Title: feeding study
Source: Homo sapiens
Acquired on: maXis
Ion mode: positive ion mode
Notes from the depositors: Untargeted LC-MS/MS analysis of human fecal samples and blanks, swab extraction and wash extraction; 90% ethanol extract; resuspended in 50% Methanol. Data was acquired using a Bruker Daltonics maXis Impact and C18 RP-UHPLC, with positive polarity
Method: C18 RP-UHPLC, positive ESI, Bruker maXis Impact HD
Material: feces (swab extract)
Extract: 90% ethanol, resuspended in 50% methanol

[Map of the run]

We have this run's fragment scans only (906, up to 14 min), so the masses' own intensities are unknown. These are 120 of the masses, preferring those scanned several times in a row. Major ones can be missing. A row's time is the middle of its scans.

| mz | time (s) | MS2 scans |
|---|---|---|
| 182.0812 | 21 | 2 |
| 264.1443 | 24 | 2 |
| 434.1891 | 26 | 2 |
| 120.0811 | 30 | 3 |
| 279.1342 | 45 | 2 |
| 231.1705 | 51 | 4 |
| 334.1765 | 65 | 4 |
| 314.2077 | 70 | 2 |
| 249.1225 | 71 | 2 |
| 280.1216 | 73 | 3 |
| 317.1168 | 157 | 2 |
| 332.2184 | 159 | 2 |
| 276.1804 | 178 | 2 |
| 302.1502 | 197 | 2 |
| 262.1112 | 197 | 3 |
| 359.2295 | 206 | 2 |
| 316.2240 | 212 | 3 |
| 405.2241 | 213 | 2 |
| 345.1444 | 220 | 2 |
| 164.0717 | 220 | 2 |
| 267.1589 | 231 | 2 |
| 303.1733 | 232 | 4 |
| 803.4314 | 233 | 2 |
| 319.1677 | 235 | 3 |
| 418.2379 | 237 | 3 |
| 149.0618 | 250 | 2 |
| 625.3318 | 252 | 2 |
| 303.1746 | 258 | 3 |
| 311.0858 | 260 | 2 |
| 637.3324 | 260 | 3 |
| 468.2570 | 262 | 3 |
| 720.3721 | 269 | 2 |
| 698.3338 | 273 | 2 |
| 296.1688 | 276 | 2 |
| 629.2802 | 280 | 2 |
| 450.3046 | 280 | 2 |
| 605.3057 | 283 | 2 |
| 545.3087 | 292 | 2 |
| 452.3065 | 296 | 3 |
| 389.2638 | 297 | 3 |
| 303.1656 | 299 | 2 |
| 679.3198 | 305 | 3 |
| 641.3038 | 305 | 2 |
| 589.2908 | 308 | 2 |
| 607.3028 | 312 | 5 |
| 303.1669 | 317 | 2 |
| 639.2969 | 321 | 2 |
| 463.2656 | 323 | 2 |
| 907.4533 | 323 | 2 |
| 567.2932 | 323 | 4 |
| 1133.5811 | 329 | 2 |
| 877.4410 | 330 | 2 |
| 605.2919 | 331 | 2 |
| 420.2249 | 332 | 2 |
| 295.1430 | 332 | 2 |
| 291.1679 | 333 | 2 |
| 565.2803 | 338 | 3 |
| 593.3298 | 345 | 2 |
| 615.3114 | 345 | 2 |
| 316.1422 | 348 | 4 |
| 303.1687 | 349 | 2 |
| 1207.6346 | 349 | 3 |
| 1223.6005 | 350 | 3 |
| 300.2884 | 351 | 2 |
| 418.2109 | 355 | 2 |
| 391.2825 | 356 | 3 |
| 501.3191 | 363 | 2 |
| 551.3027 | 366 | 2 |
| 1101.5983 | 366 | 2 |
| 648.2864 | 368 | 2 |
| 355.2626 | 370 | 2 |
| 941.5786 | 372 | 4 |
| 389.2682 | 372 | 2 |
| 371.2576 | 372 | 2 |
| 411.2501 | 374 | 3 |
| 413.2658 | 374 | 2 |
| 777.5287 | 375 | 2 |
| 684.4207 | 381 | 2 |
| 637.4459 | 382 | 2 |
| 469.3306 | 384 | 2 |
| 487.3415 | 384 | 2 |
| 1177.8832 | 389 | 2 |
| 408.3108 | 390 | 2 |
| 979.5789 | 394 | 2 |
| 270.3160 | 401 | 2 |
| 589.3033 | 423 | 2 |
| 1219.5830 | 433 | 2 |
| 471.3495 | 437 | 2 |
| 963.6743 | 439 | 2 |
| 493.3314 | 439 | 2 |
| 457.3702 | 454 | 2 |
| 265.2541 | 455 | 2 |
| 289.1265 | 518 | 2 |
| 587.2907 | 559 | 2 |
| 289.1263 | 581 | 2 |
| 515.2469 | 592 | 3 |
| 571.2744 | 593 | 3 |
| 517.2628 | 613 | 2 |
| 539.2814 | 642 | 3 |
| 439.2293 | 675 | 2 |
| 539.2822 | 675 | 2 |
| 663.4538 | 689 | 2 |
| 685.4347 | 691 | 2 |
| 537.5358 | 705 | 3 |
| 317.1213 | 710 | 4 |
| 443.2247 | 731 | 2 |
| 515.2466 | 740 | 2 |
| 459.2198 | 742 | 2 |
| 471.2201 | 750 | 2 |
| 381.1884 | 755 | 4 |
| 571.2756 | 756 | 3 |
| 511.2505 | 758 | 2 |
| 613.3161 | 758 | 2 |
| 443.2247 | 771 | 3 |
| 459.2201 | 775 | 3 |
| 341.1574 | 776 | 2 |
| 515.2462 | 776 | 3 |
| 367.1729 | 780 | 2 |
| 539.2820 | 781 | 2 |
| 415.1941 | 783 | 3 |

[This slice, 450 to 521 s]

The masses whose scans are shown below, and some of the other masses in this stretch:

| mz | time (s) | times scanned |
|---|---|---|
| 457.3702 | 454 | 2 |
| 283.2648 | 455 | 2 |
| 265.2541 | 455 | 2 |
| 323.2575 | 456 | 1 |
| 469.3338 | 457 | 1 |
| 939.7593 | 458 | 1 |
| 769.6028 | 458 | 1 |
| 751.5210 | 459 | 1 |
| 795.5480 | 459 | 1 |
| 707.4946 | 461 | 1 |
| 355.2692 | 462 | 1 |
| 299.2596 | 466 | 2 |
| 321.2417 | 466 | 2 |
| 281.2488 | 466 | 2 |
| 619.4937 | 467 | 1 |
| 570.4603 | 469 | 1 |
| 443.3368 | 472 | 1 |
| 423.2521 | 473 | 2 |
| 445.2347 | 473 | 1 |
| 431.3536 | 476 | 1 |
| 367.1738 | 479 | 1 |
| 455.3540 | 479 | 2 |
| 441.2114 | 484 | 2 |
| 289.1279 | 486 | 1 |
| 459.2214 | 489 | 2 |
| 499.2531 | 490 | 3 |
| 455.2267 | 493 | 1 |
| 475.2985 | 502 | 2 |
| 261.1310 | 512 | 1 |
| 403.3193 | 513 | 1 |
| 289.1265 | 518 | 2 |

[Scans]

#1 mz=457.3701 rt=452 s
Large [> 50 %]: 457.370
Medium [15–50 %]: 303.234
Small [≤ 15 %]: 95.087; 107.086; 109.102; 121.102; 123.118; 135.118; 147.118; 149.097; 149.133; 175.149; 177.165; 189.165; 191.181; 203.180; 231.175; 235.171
Ion C30H49O3+, likely [M+H]+ of C30H48O3; structure open. Confidence 0.98. Likely class: Prenol lipids.
Peak formulas, by exact mass:
  95.087: C7H11+
  107.086: C8H11+
  109.102: C8H13+
  121.102: C9H13+
  123.118: C9H15+
  135.118: C10H15+
  147.118: C11H15+
  149.097: C10H13O+
  149.133: C11H17+
  175.149: C13H19+
  177.165: C13H21+
  189.165: C14H21+
  191.181: C14H23+
  203.180: C15H23+
  231.175: C16H23O+
  235.171: C15H23O2+
  303.234: C20H31O2+
  457.370: C30H49O3+ precursor

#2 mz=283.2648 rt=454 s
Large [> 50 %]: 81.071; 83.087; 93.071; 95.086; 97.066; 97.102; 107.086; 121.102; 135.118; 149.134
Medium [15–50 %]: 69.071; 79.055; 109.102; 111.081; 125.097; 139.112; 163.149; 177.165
Ion formula C18H35O2+; adduct and structure open. Confidence 1.00. Likely class: Fatty Acyls.
Peak formulas, by exact mass:
  69.071: C5H9+
  79.055: C6H7+
  81.071: C6H9+
  83.087: C6H11+
  93.071: C7H9+
  95.086: C7H11+
  97.066: C6H9O+
  97.102: C7H13+
  107.086: C8H11+
  109.102: C8H13+
  111.081: C7H11O+
  121.102: C9H13+
  125.097: C8H13O+
  135.118: C10H15+
  139.112: C9H15O+
  149.134: C11H17+

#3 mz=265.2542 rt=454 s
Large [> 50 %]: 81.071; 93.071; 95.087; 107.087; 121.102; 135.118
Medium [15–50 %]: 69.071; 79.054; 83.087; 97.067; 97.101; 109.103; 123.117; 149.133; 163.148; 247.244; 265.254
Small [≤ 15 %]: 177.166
Ion formula C18H33O+; adduct and structure open. Confidence 1.00.
Peak formulas, by exact mass:
  69.071: C5H9+
  79.054: C6H7+
  81.071: C6H9+
  83.087: C6H11+
  93.071: C7H9+
  95.087: C7H11+
  97.101: C7H13+
  107.087: C8H11+
  109.103: C8H13+
  121.102: C9H13+
  123.117: C9H15+
  135.118: C10H15+
  149.133: C11H17+
  163.148: C12H19+
  177.166: C13H21+
  247.244: C18H31+
  265.254: C18H33O+ precursor

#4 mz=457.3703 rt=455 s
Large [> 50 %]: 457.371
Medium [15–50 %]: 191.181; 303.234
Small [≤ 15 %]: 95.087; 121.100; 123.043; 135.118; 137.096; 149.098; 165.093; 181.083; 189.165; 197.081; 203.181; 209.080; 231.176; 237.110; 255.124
Ion C30H49O3+, likely [M+H]+ of C30H48O3; structure open. Confidence 0.92. Likely class: Prenol lipids.
Peak formulas, by exact mass:
  95.087: C7H11+
  121.100: C9H13+
  123.043: C7H7O2+
  135.118: C10H15+
  137.096: C9H13O+
  149.098: C10H13O+
  165.093: C10H13O2+
  189.165: C14H21+
  191.181: C14H23+
  203.181: C15H23+
  231.176: C16H23O+
  303.234: C20H31O2+
  457.371: C30H49O3+ precursor

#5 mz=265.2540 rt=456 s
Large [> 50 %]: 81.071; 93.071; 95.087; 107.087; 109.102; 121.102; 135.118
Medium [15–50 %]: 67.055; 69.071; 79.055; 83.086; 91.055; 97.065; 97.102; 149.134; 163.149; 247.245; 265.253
Ion formula C18H33O+; adduct and structure open. Confidence 0.94. Likely class: Fatty Acyls. This scan alone may not settle the call.
Peak formulas, by exact mass:
  67.055: C5H7+
  69.071: C5H9+
  79.055: C6H7+
  81.071: C6H9+
  83.086: C6H11+
  91.055: C7H7+
  93.071: C7H9+
  95.087: C7H11+
  97.065: C6H9O+
  97.102: C7H13+
  107.087: C8H11+
  109.102: C8H13+
  121.102: C9H13+
  135.118: C10H15+
  149.134: C11H17+
  163.149: C12H19+
  247.245: C18H31+
  265.253: C18H33O+ precursor

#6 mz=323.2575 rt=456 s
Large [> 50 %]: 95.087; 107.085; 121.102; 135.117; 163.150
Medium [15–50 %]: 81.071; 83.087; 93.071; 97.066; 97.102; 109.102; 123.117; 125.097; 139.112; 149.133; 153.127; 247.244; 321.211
Ion formula probably C18H36NaO3+. This scan alone may not settle the call. Confidence 0.68.
Peak formulas, by exact mass:
  81.071: C6H9+
  83.087: C6H11+
  93.071: C7H9+
  95.087: C7H11+
  97.066: C6H9O+
  97.102: C7H13+
  107.085: C8H11+
  109.102: C8H13+
  121.102: C9H13+
  123.117: C9H15+
  125.097: C8H13O+
  135.117: C10H15+
  139.112: C9H15O+
  149.133: C11H17+
  153.127: C10H17O+
  163.150: C12H19+
  247.244: C18H31+

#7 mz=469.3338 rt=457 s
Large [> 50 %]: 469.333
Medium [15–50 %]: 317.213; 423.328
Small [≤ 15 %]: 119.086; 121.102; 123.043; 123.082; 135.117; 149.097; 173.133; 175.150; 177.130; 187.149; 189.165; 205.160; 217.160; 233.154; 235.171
Ion formula C30H45O4+; adduct and structure open. Confidence 1.00.
Peak formulas, by exact mass:
  119.086: C9H11+
  121.102: C9H13+
  123.043: C7H7O2+
  135.117: C10H15+
  149.097: C10H13O+
  173.133: C13H17+
  175.150: C13H19+
  187.149: C14H19+
  189.165: C14H21+
  205.160: C14H21O+
  217.160: C15H21O+
  233.154: C15H21O2+
  235.171: C15H23O2+
  317.213: C20H29O3+
  423.328: C29H43O2+
  469.333: C30H45O4+ precursor

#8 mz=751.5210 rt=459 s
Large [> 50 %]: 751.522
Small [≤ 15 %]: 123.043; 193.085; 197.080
Ion formula probably C37H76NaO13+. This ion alone may not settle the call. Confidence 0.69.

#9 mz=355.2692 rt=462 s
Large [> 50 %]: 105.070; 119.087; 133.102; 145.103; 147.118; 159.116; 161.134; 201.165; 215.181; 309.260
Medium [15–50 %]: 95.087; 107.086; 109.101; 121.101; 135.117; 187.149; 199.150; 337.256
Precursor loses H2O to 337.256. Tentative formulas, best first: C21H39O2S+, score 0.72; C18H35N4O3+, score 0.24. Assuming C21H39O2S+: fragments: 337.256 C21H37OS+, 309.260 C20H37S+, 215.181 C13H27S+, 201.165 C12H25S+, 199.150 C12H23S+, 187.149 C14H19+, 161.134 C12H17+, 159.116 C12H15+, 147.118 C11H15+, 145.103 C11H13+, 135.117 C10H15+, 133.102 C10H13+, 121.101 C9H13+, 119.087 C9H11+, 109.101 C8H13+, 107.086 C8H11+, 105.070 C8H9+, 95.087 C7H11+.

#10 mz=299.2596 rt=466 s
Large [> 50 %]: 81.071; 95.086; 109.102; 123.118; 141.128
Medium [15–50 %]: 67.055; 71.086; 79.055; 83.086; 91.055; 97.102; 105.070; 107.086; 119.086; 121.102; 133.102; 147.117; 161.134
[M+H]+ of C18H34O3; best candidate, uncertain: 10-Oxooctadecanoic acid, CCCCCCCCC(=O)CCCCCCCCC(=O)O. Confidence 0.65. Likely class: Fatty Acyls.
Possible structures for C18H34O3 [M+H]+ (probability):
  10-Oxooctadecanoic acid, CCCCCCCCC(=O)CCCCCCCCC(=O)O, p=65%
  none of these, p=35%
Peak formulas, by exact mass:
  67.055: C5H7+
  71.086: C5H11+
  79.055: C6H7+
  81.071: C6H9+
  83.086: C6H11+
  91.055: C7H7+
  95.086: C7H11+
  97.102: C7H13+
  105.070: C8H9+
  107.086: C8H11+
  109.102: C8H13+
  119.086: C9H11+
  121.102: C9H13+
  123.118: C9H15+
  133.102: C10H13+
  141.128: C9H17O+
  147.117: C11H15+
  161.134: C12H17+

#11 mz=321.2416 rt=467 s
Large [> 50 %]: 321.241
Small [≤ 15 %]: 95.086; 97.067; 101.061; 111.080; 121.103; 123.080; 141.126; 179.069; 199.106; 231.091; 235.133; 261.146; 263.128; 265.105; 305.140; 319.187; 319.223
Appears at about the same time as scan 10, and the two masses fit one molecule, C18H34O3, as [M+H]+ there and [M+Na]+ here. That would make the ion C18H34NaO3+.

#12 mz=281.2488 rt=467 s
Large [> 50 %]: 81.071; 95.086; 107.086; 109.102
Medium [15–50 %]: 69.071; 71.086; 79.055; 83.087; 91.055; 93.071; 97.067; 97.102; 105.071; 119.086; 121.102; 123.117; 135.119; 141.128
Elutes with scan 10, and together they fit one molecule, C18H34O3, as [M+H]+ there and [M+H-H2O]+ here. A weak lead: FA 18:1;O, C18H34O3, [M+H-H2O]+. Confidence 0.57.
Peak formulas, by exact mass:
  69.071: C5H9+
  71.086: C5H11+
  79.055: C6H7+
  81.071: C6H9+
  83.087: C6H11+
  91.055: C7H7+
  93.071: C7H9+
  95.086: C7H11+
  97.102: C7H13+
  105.071: C8H9+
  107.086: C8H11+
  109.102: C8H13+
  119.086: C9H11+
  121.102: C9H13+
  123.117: C9H15+
  135.119: C10H15+
  141.128: C9H17O+

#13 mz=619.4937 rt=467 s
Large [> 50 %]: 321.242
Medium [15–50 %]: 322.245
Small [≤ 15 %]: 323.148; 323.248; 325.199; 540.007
Comes out with scan 10, and together they fit one molecule, C18H34O3, as [M+H]+ there and [2M+Na]+ here. So this ion is probably C36H68NaO6+.

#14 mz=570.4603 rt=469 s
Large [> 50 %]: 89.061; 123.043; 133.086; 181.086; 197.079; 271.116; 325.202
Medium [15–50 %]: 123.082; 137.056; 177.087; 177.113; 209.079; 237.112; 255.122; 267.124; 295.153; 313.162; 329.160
Ion C29H64NO9+, likely [M+NH4]+ of C29H60O9; structure open. This scan alone may not settle the call. Confidence 0.79.
Peak formulas, by exact mass:
  89.061: C4H9O2+
  123.043: C7H7O2+
  133.086: C6H13O3+
  177.113: C8H17O4+
  181.086: C10H13O3+
  197.079: C10H13O4+
  209.079: C11H13O4+
  237.112: C13H17O4+
  255.122: C13H19O5+

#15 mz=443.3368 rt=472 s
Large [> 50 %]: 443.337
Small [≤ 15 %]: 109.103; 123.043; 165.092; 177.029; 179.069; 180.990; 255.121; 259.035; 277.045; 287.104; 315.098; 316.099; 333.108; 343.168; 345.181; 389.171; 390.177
Small ions: 109.103 C8H13+.

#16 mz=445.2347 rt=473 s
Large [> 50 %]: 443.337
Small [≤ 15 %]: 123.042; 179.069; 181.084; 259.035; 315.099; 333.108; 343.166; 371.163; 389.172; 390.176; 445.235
Ion formula probably C20H39NaO7P+. Much of the strong signal is not assigned to this ion.

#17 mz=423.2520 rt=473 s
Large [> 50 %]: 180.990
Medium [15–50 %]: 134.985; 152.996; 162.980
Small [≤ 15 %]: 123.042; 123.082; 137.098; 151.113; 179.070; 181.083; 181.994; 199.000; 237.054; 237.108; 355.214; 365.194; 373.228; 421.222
[M+H]+ of C20H39O7P; best candidate, uncertain: dibutyl 2-dibutoxyphosphorylbutanedioate, CCCCOC(=O)CC(C(=O)OCCCC)P(=O)(OCCCC)OCCCC. This scan alone may not settle the call. Confidence 0.57.
Possible structures for C20H39O7P [M+H]+ (probability):
  dibutyl 2-dibutoxyphosphorylbutanedioate, CCCCOC(=O)CC(C(=O)OCCCC)P(=O)(OCCCC)OCCCC, p=57%
  none of these, p=43%
Peak formulas, by exact mass:
  134.985: C3H4O4P+
  152.996: C3H6O5P+
  162.980: C4H4O5P+
  180.990: C4H6O6P+
  199.000: C4H8O7P+
  237.054: C8H14O6P+

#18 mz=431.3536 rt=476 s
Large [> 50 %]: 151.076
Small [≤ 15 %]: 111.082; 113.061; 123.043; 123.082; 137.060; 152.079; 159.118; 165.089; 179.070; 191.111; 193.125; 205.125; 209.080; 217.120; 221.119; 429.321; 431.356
Ion formula probably C28H47O3+. Confidence 0.79.
Possible structures for C28H46O3 [M+H]+ (probability):
  Cc1c(O)cc2c(c1C)OC(C)(C(=O)CCC(C)CCCC(C)CCCC(C)C)CC2 (in silico), p=8%
  Cc1c(O)cc2c(c1C)OC(C)(CCCC(C)CCCC(C)CCCC(C)C)CC2=O, p=5%
  Cc1cc(O)c(C=O)c2c1OC(C)(CCCC(C)CCCC(C)CCCC(C)C)CC2, p=4%
  Cc1c(O)cc2c(c1C)OC(C)(CCCC(C)CCCC(C)CCCC(C)C=O)CC2 (in silico), p=3%
  none of these, p=80%
Peak formulas, by exact mass:
  111.082: C7H11O+
  113.061: C6H9O2+
  123.043: C7H7O2+
  137.060: C8H9O2+
  151.076: C9H11O2+
  179.070: C10H11O3+
  221.119: C13H17O3+
  431.356: C28H47O3+ precursor

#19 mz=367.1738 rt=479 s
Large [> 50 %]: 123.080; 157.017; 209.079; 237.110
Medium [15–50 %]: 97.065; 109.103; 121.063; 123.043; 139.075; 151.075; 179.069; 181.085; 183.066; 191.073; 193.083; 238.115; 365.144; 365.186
Ion formula probably C19H23N6S+. This scan alone may not settle the call.

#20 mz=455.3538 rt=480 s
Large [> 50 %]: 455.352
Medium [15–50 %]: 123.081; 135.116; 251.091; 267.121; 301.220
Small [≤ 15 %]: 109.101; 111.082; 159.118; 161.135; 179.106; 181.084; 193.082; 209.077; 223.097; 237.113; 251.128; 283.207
Ion formula probably C30H47O3+. Confidence 0.54.
Peak formulas, by exact mass:
  109.101: C8H13+
  111.082: C7H11O+
  135.116: C10H15+
  159.118: C12H15+
  179.106: C11H15O2+
  283.207: C20H27O+
  301.220: C20H29O2+
  455.352: C30H47O3+ precursor

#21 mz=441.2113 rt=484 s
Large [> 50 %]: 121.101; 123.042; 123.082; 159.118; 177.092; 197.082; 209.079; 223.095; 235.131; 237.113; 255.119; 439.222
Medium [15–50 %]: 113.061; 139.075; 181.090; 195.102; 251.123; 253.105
Ion C20H34NaO9+, likely [M+Na]+ of C20H34O9; structure open. This scan alone may not settle the call. Confidence 0.79.
Peak formulas, by exact mass:
  113.061: C6H9O2+
  121.101: C9H13+
  123.042: C5H8NaO2+
  139.075: C8H11O2+
  159.118: C12H15+
  177.092: C11H13O2+
  197.082: C10H13O4+
  251.123: C12H20NaO4+
  255.119: C11H20NaO5+

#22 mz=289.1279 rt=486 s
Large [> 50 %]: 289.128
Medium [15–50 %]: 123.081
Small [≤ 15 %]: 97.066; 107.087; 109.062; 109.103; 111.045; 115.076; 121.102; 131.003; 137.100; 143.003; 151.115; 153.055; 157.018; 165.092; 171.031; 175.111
Precursor loses C6H12O6 to 109.062. Small ions: 109.103 C8H13+, 107.087 C8H11+.

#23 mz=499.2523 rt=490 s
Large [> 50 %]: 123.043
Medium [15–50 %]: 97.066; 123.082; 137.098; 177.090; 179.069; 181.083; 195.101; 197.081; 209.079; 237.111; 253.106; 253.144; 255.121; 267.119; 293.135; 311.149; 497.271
Ion formula probably C23H40NaO10+. Confidence 0.56.
Peak formulas, by exact mass:
  97.066: C6H9O+
  137.098: C9H13O+
  181.083: C8H14NaO3+
  293.135: C14H22NaO5+

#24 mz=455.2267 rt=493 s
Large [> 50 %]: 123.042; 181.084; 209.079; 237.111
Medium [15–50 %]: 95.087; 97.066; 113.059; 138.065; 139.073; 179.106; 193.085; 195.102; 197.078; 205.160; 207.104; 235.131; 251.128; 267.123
Ion C21H36NaO9+, likely [M+Na]+ of C21H36O9; structure open. This scan alone may not settle the call. Confidence 0.83.
Peak formulas, by exact mass:
  95.087: C7H11+
  97.066: C6H9O+
  123.042: C5H8NaO2+
  139.073: C6H12NaO2+
  181.084: C8H14NaO3+
  195.102: C11H15O3+
  197.078: C8H14NaO4+
  205.160: C14H21O+
  207.104: C12H15O3+

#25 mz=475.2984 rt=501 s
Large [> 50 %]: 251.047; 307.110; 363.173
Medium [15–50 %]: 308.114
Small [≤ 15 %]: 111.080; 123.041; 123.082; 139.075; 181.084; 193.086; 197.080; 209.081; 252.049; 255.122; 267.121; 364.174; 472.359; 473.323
[M+H]+ of C28H43O4P; best candidate, uncertain: bis(2,4-ditert-butylphenyl) hydrogen phosphate, CC(C)(C)c1ccc(OP(=O)(O)Oc2ccc(C(C)(C)C)cc2C(C)(C)C)c(C(C)(C)C)c1. Confidence 0.66. Likely class: Organic phosphoric acids and derivatives.
Possible structures for C28H43O4P [M+H]+ (probability):
  bis(2,4-ditert-butylphenyl) hydrogen phosphate, CC(C)(C)c1ccc(OP(=O)(O)Oc2ccc(C(C)(C)C)cc2C(C)(C)C)c(C(C)(C)C)c1, p=66%
  none of these, p=34%
Peak formulas, by exact mass:
  111.080: C7H11O+
  307.110: C16H20O4P+
  363.173: C20H28O4P+

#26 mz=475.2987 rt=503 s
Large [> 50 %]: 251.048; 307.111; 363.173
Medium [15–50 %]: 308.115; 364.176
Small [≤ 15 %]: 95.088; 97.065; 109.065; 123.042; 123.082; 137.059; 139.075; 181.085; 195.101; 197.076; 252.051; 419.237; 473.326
Ion C28H44O4P+, likely [M+H]+ of C28H43O4P; structure open. Confidence 0.86. Likely class: Organic phosphoric acids and derivatives.
Peak formulas, by exact mass:
  97.065: C6H9O+
  109.065: C7H9O+
  307.111: C16H20O4P+
  363.173: C20H28O4P+
  419.237: C24H36O4P+

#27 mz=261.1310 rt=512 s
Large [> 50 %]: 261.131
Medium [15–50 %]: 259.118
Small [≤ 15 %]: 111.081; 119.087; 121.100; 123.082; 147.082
Tentative formulas, best first: C16H21OS+, score 0.68; C12H21O6+, score 0.25. Assuming C16H21OS+: assigned ions: 147.082 C10H11O+, 121.100 C9H13+, 111.081 C7H11O+.

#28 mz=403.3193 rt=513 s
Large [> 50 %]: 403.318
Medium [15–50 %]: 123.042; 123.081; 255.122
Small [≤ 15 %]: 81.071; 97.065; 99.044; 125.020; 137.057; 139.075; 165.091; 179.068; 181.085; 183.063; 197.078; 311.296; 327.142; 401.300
Ion formula probably C26H43O3+. This scan alone may not settle the call.

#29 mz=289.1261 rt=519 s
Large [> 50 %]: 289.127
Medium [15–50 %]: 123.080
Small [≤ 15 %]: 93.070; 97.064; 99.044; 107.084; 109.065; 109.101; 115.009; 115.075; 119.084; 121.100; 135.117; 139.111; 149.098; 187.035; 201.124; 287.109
Precursor loses C6H12O6 to 109.065. Tentative formulas, best first: C11H22NaO7+, score 0.25.

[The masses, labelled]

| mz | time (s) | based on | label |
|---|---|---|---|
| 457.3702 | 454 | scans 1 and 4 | probably C30H48O3 [M+H]+ |
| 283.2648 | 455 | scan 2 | C18H35O2+ |
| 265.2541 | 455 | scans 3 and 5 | C18H33O+ |
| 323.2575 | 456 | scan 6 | tentatively C18H36NaO3+ |
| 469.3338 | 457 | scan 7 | C30H45O4+ |
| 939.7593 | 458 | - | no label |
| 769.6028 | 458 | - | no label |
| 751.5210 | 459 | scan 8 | tentatively C37H76NaO13+ |
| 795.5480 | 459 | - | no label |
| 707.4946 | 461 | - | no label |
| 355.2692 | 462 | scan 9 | no label |
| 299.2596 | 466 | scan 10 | tentatively 10-Oxooctadecanoic acid, C18H34O3 [M+H]+ |
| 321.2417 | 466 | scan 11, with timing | probably [M+Na]+ of the molecule that gives 299.2596 (tentatively 10-Oxooctadecanoic acid) |
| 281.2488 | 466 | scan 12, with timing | probably [M+H-H2O]+ of the molecule that gives 299.2596 (tentatively 10-Oxooctadecanoic acid) |
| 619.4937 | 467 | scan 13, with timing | probably [2M+Na]+ of the molecule that gives 299.2596 (tentatively 10-Oxooctadecanoic acid) |
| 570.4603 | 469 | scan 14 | probably C29H60O9 [M+NH4]+ |
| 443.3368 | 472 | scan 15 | no label |
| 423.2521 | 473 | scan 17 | tentatively dibutyl 2-dibutoxyphosphorylbutanedioate, C20H39O7P [M+H]+, usually a lab contaminant |
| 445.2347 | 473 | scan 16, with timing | probably [M+Na]+ of the molecule that gives 423.2521 (tentatively dibutyl 2-dibutoxyphosphorylbutanedioate), usually a lab contaminant |
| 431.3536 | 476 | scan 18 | tentatively C28H47O3+ |
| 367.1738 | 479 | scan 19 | tentatively C19H23N6S+ |
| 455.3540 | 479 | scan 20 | tentatively C30H47O3+ |
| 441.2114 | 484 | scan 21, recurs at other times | probably C20H34O9 [M+Na]+ (perhaps background, or a peak's tail) |
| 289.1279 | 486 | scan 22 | no label |
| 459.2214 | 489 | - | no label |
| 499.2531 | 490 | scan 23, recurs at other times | tentatively C23H40NaO10+ (perhaps background, or a peak's tail) |
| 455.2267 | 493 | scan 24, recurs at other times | probably C21H36O9 [M+Na]+ (perhaps background, or a peak's tail) |
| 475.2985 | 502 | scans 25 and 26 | tentatively bis(2,4-ditert-butylphenyl) hydrogen phosphate, C28H43O4P [M+H]+, usually a lab contaminant |
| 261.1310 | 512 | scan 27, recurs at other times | no label (perhaps background, or a peak's tail) |
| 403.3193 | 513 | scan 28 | tentatively C26H43O3+ |
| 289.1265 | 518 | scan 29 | no label |

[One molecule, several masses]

- At 466 s, 4 masses probably come from one molecule, tentatively 10-Oxooctadecanoic acid (C18H34O3): 299.2596 [M+H]+, 321.2417 [M+Na]+, 281.2488 [M+H-H2O]+ and 619.4937 [2M+Na]+.
- At 473 s, 2 masses probably come from one molecule, tentatively dibutyl 2-dibutoxyphosphorylbutanedioate (C20H39O7P), usually a lab contaminant: 423.2521 [M+H]+ and 445.2347 [M+Na]+.